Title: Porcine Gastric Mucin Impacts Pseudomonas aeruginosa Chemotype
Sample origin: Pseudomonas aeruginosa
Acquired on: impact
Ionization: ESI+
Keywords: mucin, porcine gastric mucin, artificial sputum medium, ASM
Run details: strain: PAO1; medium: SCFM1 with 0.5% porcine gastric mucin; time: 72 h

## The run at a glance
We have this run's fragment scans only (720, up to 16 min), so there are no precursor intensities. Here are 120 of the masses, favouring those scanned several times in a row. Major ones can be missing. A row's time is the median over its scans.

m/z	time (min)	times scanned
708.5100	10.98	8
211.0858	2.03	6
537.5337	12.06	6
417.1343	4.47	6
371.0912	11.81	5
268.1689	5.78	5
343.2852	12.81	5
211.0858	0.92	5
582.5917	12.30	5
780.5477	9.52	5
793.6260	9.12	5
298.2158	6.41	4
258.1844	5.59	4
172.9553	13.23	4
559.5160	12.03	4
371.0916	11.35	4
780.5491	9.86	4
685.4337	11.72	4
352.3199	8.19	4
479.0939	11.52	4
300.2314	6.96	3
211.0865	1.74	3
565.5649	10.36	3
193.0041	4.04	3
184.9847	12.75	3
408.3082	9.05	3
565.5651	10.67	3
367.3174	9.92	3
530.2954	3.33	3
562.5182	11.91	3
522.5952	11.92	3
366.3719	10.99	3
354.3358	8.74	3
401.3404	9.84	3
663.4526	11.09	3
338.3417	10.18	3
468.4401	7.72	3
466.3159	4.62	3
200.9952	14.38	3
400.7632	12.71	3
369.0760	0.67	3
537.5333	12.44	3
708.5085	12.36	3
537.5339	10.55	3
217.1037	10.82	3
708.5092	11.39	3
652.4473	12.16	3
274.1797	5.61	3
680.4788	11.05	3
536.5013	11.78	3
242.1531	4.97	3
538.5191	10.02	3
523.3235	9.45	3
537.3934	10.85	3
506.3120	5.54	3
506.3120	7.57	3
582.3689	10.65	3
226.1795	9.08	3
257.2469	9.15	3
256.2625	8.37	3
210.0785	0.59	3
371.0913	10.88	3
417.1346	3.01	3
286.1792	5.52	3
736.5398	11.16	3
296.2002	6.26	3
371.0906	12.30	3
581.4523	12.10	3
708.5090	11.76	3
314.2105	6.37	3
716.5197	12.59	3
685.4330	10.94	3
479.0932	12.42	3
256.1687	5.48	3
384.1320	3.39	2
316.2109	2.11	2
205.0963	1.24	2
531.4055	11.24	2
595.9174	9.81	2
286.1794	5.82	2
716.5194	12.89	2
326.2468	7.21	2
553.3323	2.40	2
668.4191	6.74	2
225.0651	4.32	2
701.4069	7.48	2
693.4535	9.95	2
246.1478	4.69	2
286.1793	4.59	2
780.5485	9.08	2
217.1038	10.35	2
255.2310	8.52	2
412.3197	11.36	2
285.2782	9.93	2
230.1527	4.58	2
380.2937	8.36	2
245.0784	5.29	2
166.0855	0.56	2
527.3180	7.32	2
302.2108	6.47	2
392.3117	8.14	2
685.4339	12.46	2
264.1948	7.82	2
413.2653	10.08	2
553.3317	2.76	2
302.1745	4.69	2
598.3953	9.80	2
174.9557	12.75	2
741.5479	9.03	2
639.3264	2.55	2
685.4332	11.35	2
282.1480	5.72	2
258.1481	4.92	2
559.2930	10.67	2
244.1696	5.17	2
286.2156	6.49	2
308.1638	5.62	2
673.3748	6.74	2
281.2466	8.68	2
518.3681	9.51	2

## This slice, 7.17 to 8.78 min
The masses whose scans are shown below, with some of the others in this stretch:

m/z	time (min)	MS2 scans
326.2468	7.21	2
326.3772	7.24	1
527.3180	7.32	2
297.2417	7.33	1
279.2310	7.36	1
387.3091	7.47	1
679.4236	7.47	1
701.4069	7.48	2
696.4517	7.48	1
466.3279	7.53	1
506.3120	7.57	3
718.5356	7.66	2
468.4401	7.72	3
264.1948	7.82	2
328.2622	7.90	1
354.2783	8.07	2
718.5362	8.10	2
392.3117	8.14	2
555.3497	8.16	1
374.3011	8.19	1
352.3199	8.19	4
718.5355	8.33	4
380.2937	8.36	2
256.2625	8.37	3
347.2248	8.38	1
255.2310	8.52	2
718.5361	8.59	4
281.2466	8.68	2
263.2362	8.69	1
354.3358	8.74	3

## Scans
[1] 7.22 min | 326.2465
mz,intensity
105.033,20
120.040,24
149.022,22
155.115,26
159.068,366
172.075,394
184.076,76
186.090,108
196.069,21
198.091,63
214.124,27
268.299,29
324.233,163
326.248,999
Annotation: Likely formula C22H31NO ([M+H]+, ion C22H32NO+). Estimated probability 0.92. Likely class: Quinolines and derivatives.
Peak formulas, by exact mass:
  m/z 105.033 C7H5O+
  m/z 159.068 C10H9NO+•
  m/z 172.075 C11H10NO+
  m/z 184.076 C12H10NO+
  m/z 186.090 C12H12NO+
  m/z 198.091 C13H12NO+
  m/z 326.248 C22H32NO+ (precursor)

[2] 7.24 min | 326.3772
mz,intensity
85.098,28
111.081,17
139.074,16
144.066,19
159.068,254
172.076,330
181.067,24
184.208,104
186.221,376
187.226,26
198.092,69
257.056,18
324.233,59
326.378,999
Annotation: Composition C22H48N+; not identified further. A better scan would help confirm this.

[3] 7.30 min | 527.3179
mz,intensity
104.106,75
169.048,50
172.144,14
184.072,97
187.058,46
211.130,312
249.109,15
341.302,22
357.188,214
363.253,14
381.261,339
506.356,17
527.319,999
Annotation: [M+Na]+ of C26H48O9; probably Rha-C10-C10, CCCCCCCC(CC(=O)O)OC(=O)CC(CCCCCCC)OC1OC(C)C(O)C(O)C1O or a near isomer. Estimated probability 0.77. Likely class: Fatty Acyls.
Peak formulas, by exact mass:
  m/z 187.058 C6H12NaO5+
  m/z 211.130 C10H20NaO3+
  m/z 249.109 C12H18NaO4+
  m/z 341.302 C21H41O3+
  m/z 381.261 C20H38NaO5+
  m/z 527.319 C26H48NaO9+ (precursor)

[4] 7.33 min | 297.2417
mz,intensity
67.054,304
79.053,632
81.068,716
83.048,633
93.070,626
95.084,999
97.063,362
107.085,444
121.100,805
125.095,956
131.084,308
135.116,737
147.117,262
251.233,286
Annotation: Composition C18H33O3+; not identified further. Estimated probability 1.00.
Peak formulas, by exact mass:
  m/z 67.054 C5H7+
  m/z 79.053 C6H7+
  m/z 93.070 C7H9+
  m/z 95.084 C7H11+
  m/z 107.085 C8H11+
  m/z 121.100 C9H13+
  m/z 125.095 C8H13O+
  m/z 131.084 C10H11+
  m/z 135.116 C10H15+
  m/z 147.117 C11H15+

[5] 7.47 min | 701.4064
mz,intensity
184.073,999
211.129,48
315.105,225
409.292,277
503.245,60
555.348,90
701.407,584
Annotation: Formula candidates: C34H62NaO13+, score 0.18.

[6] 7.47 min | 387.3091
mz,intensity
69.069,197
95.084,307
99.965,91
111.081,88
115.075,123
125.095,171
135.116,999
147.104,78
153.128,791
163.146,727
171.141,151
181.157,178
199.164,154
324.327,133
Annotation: Best ion formula, uncertain: C22H43O5+. Estimated probability 0.65. Likely class: Fatty Acyls.
Peak formulas, by exact mass:
  m/z 69.069 C5H9+
  m/z 95.084 C7H11+
  m/z 111.081 C7H11O+
  m/z 115.075 C6H11O2+
  m/z 125.095 C8H13O+
  m/z 135.116 C10H15+
  m/z 153.128 C10H17O+
  m/z 181.157 C12H21O+
Candidates for C22H42O5 [M+H]+, with the chance of each:
  3-(10-hydroxydecanoyloxy)dodecanoic acid, CCCCCCCCCC(CC(=O)O)OC(=O)CCCCCCCCCO: 0.39
  none of these: 0.61

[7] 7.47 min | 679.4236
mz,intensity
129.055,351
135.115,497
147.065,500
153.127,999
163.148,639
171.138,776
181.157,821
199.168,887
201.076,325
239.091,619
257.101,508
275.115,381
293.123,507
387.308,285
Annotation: Tentatively CCCCCCCCCC(CC(=O)OC(CCCCCCC)CC(=O)O)OC1OC(C)C(O)C(O)C1OC1OC(C)C(O)C(O)C1O or a related isomer (C34H62O13, [M+H]+). Estimated probability 0.52. Likely class: Fatty Acyls.
Peak formulas, by exact mass:
  m/z 129.055 C6H9O3+
  m/z 135.115 C10H15+
  m/z 147.065 C6H11O4+
  m/z 153.127 C10H17O+
  m/z 163.148 C12H19+
  m/z 171.138 C10H19O2+
  m/z 181.157 C12H21O+
  m/z 199.168 C12H23O2+
  m/z 201.076 C9H13O5+
  m/z 239.091 C12H15O5+
  m/z 257.101 C12H17O6+
  m/z 293.123 C12H21O8+
  m/z 387.308 C22H43O5+
Candidates for C34H62O13 [M+H]+, with the chance of each:
  CCCCCCCCCC(CC(=O)OC(CCCCCCC)CC(=O)O)OC1OC(C)C(O)C(O)C1OC1OC(C)C(O)C(O)C1O: 0.18
  CCCCCCCCCC(CC(=O)O)OC(=O)CC(CCCCCCC)OC1OC(C)C(O)C(O)C1OC1OC(C)C(O)C(O)C1O: 0.14
  none of these: 0.68

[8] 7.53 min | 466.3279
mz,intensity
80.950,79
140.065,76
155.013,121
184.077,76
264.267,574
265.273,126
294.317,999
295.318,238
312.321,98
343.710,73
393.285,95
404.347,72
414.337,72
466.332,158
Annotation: Composition C23H49NO6P+; not identified further.

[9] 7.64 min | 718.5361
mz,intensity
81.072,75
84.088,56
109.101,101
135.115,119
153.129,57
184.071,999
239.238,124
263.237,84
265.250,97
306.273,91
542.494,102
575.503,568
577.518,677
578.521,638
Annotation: Composition C39H77NO8P+; not identified further. Estimated probability 0.99. Likely class: Glycerophospholipids.
Peak formulas, by exact mass:
  m/z 109.101 C8H13+
  m/z 184.071 C5H15NO4P+
  m/z 263.237 C18H31O+
  m/z 265.250 C18H33O+
  m/z 575.503 C37H67O4+
  m/z 577.518 C37H69O4+
  m/z 578.521 C33H73NO4P+

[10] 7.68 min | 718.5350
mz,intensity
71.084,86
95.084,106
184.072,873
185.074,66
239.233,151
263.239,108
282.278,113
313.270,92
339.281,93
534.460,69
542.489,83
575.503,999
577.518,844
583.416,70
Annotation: Composition C39H77NO8P+; not identified further. Estimated probability 0.98. Likely class: Glycerophospholipids.
Peak formulas, by exact mass:
  m/z 184.072 C5H15NO4P+
  m/z 282.278 C18H36NO+
  m/z 534.460 C30H65NO4P+
  m/z 542.489 C36H64NO2+
  m/z 575.503 C37H67O4+
  m/z 577.518 C37H69O4+

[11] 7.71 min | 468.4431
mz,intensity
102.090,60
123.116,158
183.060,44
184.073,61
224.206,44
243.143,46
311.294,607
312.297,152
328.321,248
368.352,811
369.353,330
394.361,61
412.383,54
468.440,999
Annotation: Tentatively CCCCCCCCCCCCCCCCCC(=O)OCCN1C(C)(C)CC(O)CC1(C)C or a related isomer (C29H57NO3, [M+H]+). Estimated probability 0.66. Likely class: Fatty Acyls. A better scan would help confirm this.
Peak formulas, by exact mass:
  m/z 102.090 C5H12NO+
  m/z 123.116 C9H15+
  m/z 311.294 C20H39O2+
  m/z 328.321 C20H42NO2+
  m/z 368.352 C23H46NO2+
  m/z 468.440 C29H58NO3+ (precursor)

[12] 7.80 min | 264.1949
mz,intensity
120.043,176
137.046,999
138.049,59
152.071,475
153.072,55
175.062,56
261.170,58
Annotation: Likely formula C16H25NO2 ([M+H]+, ion C16H26NO2+). Estimated probability 0.95. Likely class: Benzene and substituted derivatives.
Peak formulas, by exact mass:
  m/z 120.043 C7H6NO+
  m/z 137.046 C7H7NO2+•
  m/z 152.071 C8H10NO2+

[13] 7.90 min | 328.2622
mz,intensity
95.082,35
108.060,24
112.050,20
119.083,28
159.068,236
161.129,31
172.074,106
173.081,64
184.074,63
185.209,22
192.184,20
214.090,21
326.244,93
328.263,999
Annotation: Likely formula C22H33NO ([M+H]+, ion C22H34NO+). Estimated probability 0.77.
Peak formulas, by exact mass:
  m/z 159.068 C10H9NO+•
  m/z 172.074 C11H10NO+
  m/z 328.263 C22H34NO+ (precursor)
Candidates for C22H33NO [M+H]+, with the chance of each:
  2-Tridecyl-1H-quinolin-4-one, CCCCCCCCCCCCCc1cc(=O)c2ccccc2[nH]1: 0.29
  none of these: 0.71

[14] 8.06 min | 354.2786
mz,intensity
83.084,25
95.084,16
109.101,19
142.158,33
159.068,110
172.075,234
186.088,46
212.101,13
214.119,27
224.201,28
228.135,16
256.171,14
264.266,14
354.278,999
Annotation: Likely formula C24H35NO ([M+H]+, ion C24H36NO+). Estimated probability 0.90. Likely class: Quinolines and derivatives.
Peak formulas, by exact mass:
  m/z 83.084 C6H11+
  m/z 109.101 C8H13+
  m/z 142.158 C9H20N+
  m/z 159.068 C10H9NO+•
  m/z 172.075 C11H10NO+
  m/z 224.201 C14H26NO+
  m/z 354.278 C24H36NO+ (precursor)
Candidates for C24H35NO [M+H]+, with the chance of each:
  CCCCCCCCC=CCCCCCc1cc(=O)c2ccccc2[nH]1 (in silico): 0.12
  none of these: 0.88

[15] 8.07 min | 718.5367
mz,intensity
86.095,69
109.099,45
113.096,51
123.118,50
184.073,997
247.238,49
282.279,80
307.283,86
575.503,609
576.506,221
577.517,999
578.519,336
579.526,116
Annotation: Composition C39H77NO8P+; not identified further. Estimated probability 0.99. Likely class: Glycerophospholipids.
Peak formulas, by exact mass:
  m/z 86.095 C5H12N+
  m/z 113.096 C7H13O+
  m/z 184.073 C5H15NO4P+
  m/z 282.279 C18H36NO+
  m/z 575.503 C37H67O4+
  m/z 577.517 C37H69O4+

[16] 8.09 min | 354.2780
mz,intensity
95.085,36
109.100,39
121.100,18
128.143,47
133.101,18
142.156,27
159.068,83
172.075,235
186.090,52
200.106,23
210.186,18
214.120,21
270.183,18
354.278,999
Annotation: Likely formula C24H35NO ([M+H]+, ion C24H36NO+). A better scan would help confirm this. Estimated probability 0.77.
Peak formulas, by exact mass:
  m/z 95.085 C7H11+
  m/z 109.100 C8H13+
  m/z 121.100 C9H13+
  m/z 128.143 C8H18N+
  m/z 133.101 C10H13+
  m/z 159.068 C10H9NO+•
  m/z 172.075 C11H10NO+
  m/z 186.090 C12H12NO+
  m/z 200.106 C13H14NO+
  m/z 210.186 C13H24NO+
  m/z 270.183 C18H24NO+ loss of C6H12
  m/z 354.278 C24H36NO+ (precursor)

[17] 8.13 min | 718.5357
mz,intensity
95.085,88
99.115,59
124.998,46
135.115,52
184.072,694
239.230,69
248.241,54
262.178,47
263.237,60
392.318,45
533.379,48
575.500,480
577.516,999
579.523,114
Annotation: Composition C39H77NO8P+; not identified further. Estimated probability 0.99. Likely class: Glycerophospholipids.
Peak formulas, by exact mass:
  m/z 95.085 C7H11+
  m/z 99.115 C7H15+
  m/z 135.115 C10H15+
  m/z 184.072 C5H15NO4P+
  m/z 262.178 C16H24NO2+
  m/z 263.237 C18H31O+
  m/z 575.500 C37H67O4+
  m/z 577.516 C37H69O4+

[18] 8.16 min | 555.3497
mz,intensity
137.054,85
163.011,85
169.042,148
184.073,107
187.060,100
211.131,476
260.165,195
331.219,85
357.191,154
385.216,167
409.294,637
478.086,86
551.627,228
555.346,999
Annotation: Tentatively CCCCCCCCCC(CC(=O)O)OC(=O)CC(CCCCCCC)OC1OC(C)C(O)C(O)C1O or a related isomer (C28H52O9, [M+Na]+). Estimated probability 0.51. Likely class: Fatty Acyls. A better scan would help confirm this.
Peak formulas, by exact mass:
  m/z 187.060 C8H11O5+
  m/z 357.191 C18H29O7+
  m/z 385.216 C18H34NaO7+
  m/z 409.294 C24H41O5+
  m/z 555.346 C28H52NaO9+ (precursor)
Candidates for C28H52O9 [M+Na]+, with the chance of each:
  CCCCCCCCCC(CC(=O)O)OC(=O)CC(CCCCCCC)OC1OC(C)C(O)C(O)C1O: 0.36
  CCCCCCCCCC(CC(=O)OC(CCCCCCC)CC(=O)O)OC1OC(C)C(O)C(O)C1O: 0.13
  none of these: 0.51

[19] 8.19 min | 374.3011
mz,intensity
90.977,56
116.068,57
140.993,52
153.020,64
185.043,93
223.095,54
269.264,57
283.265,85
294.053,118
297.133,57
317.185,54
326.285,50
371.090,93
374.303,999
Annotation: Best ion formula, uncertain: C22H41NNaO2+. This ion alone may not settle the call.

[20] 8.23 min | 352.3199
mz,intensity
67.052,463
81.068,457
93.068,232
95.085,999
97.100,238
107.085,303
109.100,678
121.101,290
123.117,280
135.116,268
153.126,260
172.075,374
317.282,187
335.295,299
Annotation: Tentatively the lipid FA 22:3 (C22H38O2, [M+NH4]+). Estimated probability 0.54.
Peak formulas, by exact mass:
  m/z 93.068 C7H9+
  m/z 95.085 C7H11+
  m/z 97.100 C7H13+
  m/z 107.085 C8H11+
  m/z 109.100 C8H13+
  m/z 121.101 C9H13+
  m/z 123.117 C9H15+
  m/z 135.116 C10H15+
  m/z 153.126 C10H17O+
  m/z 317.282 C22H37O+ loss of H2O + NH3
  m/z 335.295 C22H39O2+ loss of NH3

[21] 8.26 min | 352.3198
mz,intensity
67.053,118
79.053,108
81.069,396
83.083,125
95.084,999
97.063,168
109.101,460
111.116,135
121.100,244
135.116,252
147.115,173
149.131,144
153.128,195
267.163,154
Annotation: Composition C22H42NO2+; not identified further. Estimated probability 0.93.
Peak formulas, by exact mass:
  m/z 67.053 C5H7+
  m/z 79.053 C6H7+
  m/z 81.069 C6H9+
  m/z 95.084 C7H11+
  m/z 109.101 C8H13+
  m/z 111.116 C8H15+
  m/z 121.100 C9H13+
  m/z 135.116 C10H15+
  m/z 149.131 C11H17+

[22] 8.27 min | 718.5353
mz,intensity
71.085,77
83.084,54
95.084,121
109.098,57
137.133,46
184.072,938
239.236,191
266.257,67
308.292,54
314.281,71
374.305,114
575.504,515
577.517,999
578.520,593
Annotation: Composition C39H77NO8P+; not identified further. Estimated probability 0.99. Likely class: Glycerophospholipids.
Peak formulas, by exact mass:
  m/z 71.085 C5H11+
  m/z 95.084 C7H11+
  m/z 137.133 C10H17+
  m/z 184.072 C5H15NO4P+
  m/z 239.236 C16H31O+
  m/z 308.292 C20H38NO+
  m/z 374.305 C24H40NO2+
  m/z 575.504 C37H67O4+
  m/z 577.517 C37H69O4+

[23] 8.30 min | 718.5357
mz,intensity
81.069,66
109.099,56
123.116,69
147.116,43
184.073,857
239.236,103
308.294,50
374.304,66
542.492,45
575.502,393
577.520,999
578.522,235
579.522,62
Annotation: Composition C39H77NO8P+; not identified further. Estimated probability 1.00. Likely class: Glycerophospholipids.
Peak formulas, by exact mass:
  m/z 81.069 C6H9+
  m/z 123.116 C9H15+
  m/z 147.116 C11H15+
  m/z 184.073 C5H15NO4P+
  m/z 239.236 C16H31O+
  m/z 308.294 C20H38NO+
  m/z 374.304 C24H40NO2+
  m/z 542.492 C36H64NO2+
  m/z 575.502 C37H67O4+
  m/z 577.520 C37H69O4+

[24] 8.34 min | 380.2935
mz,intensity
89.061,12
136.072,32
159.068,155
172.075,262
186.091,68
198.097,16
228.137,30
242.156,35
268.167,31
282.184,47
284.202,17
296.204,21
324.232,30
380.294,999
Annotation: Best ion formula, uncertain: C26H38NO+. Estimated probability 0.61.
Peak formulas, by exact mass:
  m/z 159.068 C10H9NO+•
  m/z 172.075 C11H10NO+
  m/z 186.091 C12H12NO+
  m/z 228.137 C15H18NO+
  m/z 268.167 C18H22NO+
  m/z 282.184 C19H24NO+ loss of C7H14
  m/z 324.232 C22H30NO+ loss of C4H8
  m/z 380.294 C26H38NO+ (precursor)
Candidates for C26H37NO [M+H]+, with the chance of each:
  CCCCCC=CCC=CCCCCCCCc1cc(=O)c2ccccc2[nH]1 (in silico): 0.19
  none of these: 0.81

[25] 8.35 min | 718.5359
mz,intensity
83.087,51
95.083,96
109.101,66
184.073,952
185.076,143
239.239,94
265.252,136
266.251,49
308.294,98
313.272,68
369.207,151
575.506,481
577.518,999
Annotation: Composition C39H77NO8P+; not identified further. Estimated probability 0.99. Likely class: Glycerophospholipids.
Peak formulas, by exact mass:
  m/z 109.101 C8H13+
  m/z 184.073 C5H15NO4P+
  m/z 265.252 C18H33O+
  m/z 308.294 C20H38NO+
  m/z 313.272 C19H37O3+
  m/z 577.518 C37H69O4+

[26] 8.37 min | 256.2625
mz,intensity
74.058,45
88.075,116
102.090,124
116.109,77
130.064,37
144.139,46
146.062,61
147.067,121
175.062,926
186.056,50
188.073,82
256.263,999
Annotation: Composition C16H34NO+; not identified further. A better scan would help confirm this. Some main peaks are unassigned, so the spectrum may be mixed.

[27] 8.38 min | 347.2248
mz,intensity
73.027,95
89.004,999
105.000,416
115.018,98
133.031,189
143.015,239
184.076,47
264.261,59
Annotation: Tentatively 3-(3-dodecoxy-3-oxopropyl)sulfanylpropanoic acid, CCCCCCCCCCCCOC(=O)CCSCCC(=O)O or a related isomer (C18H34O4S, [M+H]+). Estimated probability 0.56.
Peak formulas, by exact mass:
  m/z 73.027 C3H5O2+
  m/z 89.004 C3H5OS+
  m/z 105.000 C3H5O2S+
  m/z 133.031 C5H9O2S+
  m/z 143.015 C6H7O2S+

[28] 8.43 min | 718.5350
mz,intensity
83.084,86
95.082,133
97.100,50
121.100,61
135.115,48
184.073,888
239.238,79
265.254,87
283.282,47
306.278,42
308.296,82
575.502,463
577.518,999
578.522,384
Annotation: Composition C39H77NO8P+; not identified further. Estimated probability 1.00. Likely class: Glycerophospholipids.
Peak formulas, by exact mass:
  m/z 83.084 C6H11+
  m/z 97.100 C7H13+
  m/z 121.100 C9H13+
  m/z 184.073 C5H15NO4P+
  m/z 306.278 C20H36NO+
  m/z 575.502 C37H67O4+
  m/z 577.518 C37H69O4+

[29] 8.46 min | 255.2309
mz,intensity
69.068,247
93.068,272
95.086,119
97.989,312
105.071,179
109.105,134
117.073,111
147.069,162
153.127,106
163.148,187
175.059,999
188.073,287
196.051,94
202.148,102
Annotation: Likely formula C16H30O2 ([M+H]+, ion C16H31O2+). Some main peaks are unassigned, so the spectrum may be mixed.

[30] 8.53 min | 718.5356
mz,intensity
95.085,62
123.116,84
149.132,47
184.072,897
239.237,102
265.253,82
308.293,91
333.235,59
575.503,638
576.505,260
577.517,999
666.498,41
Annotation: Composition C39H77NO8P+; not identified further. Estimated probability 0.99. Likely class: Glycerophospholipids.
Peak formulas, by exact mass:
  m/z 95.085 C7H11+
  m/z 123.116 C9H15+
  m/z 149.132 C11H17+
  m/z 184.072 C5H15NO4P+
  m/z 239.237 C16H31O+
  m/z 265.253 C18H33O+
  m/z 308.293 C20H38NO+
  m/z 575.503 C37H67O4+
  m/z 577.517 C37H69O4+

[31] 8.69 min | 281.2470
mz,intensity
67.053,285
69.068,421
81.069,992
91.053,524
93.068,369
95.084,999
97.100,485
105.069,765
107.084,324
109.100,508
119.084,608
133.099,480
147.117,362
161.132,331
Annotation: Tentatively the lipid FA 18:2 (C18H32O2, [M+H]+). A better scan would help confirm this. Estimated probability 0.54.
Peak formulas, by exact mass:
  m/z 81.069 C6H9+
  m/z 91.053 C7H7+
  m/z 95.084 C7H11+
  m/z 105.069 C8H9+
  m/z 109.100 C8H13+
  m/z 147.117 C11H15+

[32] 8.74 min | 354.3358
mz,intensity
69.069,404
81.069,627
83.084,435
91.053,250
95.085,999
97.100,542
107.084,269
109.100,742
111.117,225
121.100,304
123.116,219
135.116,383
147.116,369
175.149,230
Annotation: Best ion formula, uncertain: C22H44NO2+. Estimated probability 0.80.
Peak formulas, by exact mass:
  m/z 69.069 C5H9+
  m/z 81.069 C6H9+
  m/z 83.084 C6H11+
  m/z 91.053 C7H7+
  m/z 95.085 C7H11+
  m/z 97.100 C7H13+
  m/z 109.100 C8H13+
  m/z 111.117 C8H15+
  m/z 121.100 C9H13+
  m/z 123.116 C9H15+
  m/z 135.116 C10H15+
  m/z 147.116 C11H15+

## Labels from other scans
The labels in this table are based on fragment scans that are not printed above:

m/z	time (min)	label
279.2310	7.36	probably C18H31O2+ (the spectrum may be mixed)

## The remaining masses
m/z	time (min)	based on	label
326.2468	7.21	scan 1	probably C22H31NO [M+H]+
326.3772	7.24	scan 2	probably C22H48N+
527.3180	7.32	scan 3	likely Rha-C10-C10 or an isomer, C26H48O9 [M+Na]+
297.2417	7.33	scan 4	C18H33O3+
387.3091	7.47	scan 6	tentatively C22H43O5+
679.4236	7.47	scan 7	tentatively CCCCCCCCCC(CC(=O)OC(CCCCCCC)CC(=O)O)OC1OC(C)C(O)C(O)C1OC1OC(C)C(O)C(O)C1O or an isomer, C34H62O13 [M+H]+
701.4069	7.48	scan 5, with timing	probably [M+Na]+ of the molecule that gives 679.4236 (C34H62O13)
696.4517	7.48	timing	probably [M+NH4]+ of the molecule that gives 679.4236 (C34H62O13)
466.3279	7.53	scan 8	probably C23H49NO6P+
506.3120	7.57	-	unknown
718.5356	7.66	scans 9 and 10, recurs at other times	C39H77NO8P+ (perhaps background, or a peak's tail)
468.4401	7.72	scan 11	tentatively CCCCCCCCCCCCCCCCCC(=O)OCCN1C(C)(C)CC(O)CC1(C)C or an isomer, C29H57NO3 [M+H]+, usually a lab contaminant
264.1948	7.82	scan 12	probably C16H25NO2 [M+H]+
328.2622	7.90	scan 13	probably C22H33NO [M+H]+
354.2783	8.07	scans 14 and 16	probably C24H35NO [M+H]+
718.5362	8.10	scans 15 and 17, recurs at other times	C39H77NO8P+ (perhaps background, or a peak's tail)
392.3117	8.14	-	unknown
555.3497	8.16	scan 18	tentatively CCCCCCCCCC(CC(=O)O)OC(=O)CC(CCCCCCC)OC1OC(C)C(O)C(O)C1O or an isomer, C28H52O9 [M+Na]+
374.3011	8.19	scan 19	tentatively C22H41NNaO2+
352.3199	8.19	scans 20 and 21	tentatively FA 22:3, C22H38O2 [M+NH4]+
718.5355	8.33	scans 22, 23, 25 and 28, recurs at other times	C39H77NO8P+ (perhaps background, or a peak's tail)
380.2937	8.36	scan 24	tentatively C26H38NO+
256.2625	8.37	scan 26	probably C16H34NO+ (the spectrum may be mixed)
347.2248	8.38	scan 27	tentatively 3-(3-dodecoxy-3-oxopropyl)sulfanylpropanoic acid or an isomer, C18H34O4S [M+H]+, usually a lab contaminant
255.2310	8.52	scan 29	probably C16H30O2 [M+H]+ (the spectrum may be mixed)
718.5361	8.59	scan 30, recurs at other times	C39H77NO8P+ (perhaps background, or a peak's tail)
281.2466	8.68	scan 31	tentatively FA 18:2, C18H32O2 [M+H]+
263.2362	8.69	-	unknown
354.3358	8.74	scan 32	tentatively C22H44NO2+

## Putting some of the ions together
- At 7.47 min, 3 masses probably come from one molecule, tentatively CCCCCCCCCC(CC(=O)OC(CCCCCCC)CC(=O)O)OC1OC(C)C(O)C(O)C1OC1OC(C)C(O)C(O)C1O or an isomer (C34H62O13): 679.4236 [M+H]+, 701.4069 [M+Na]+ and 696.4517 [M+NH4]+.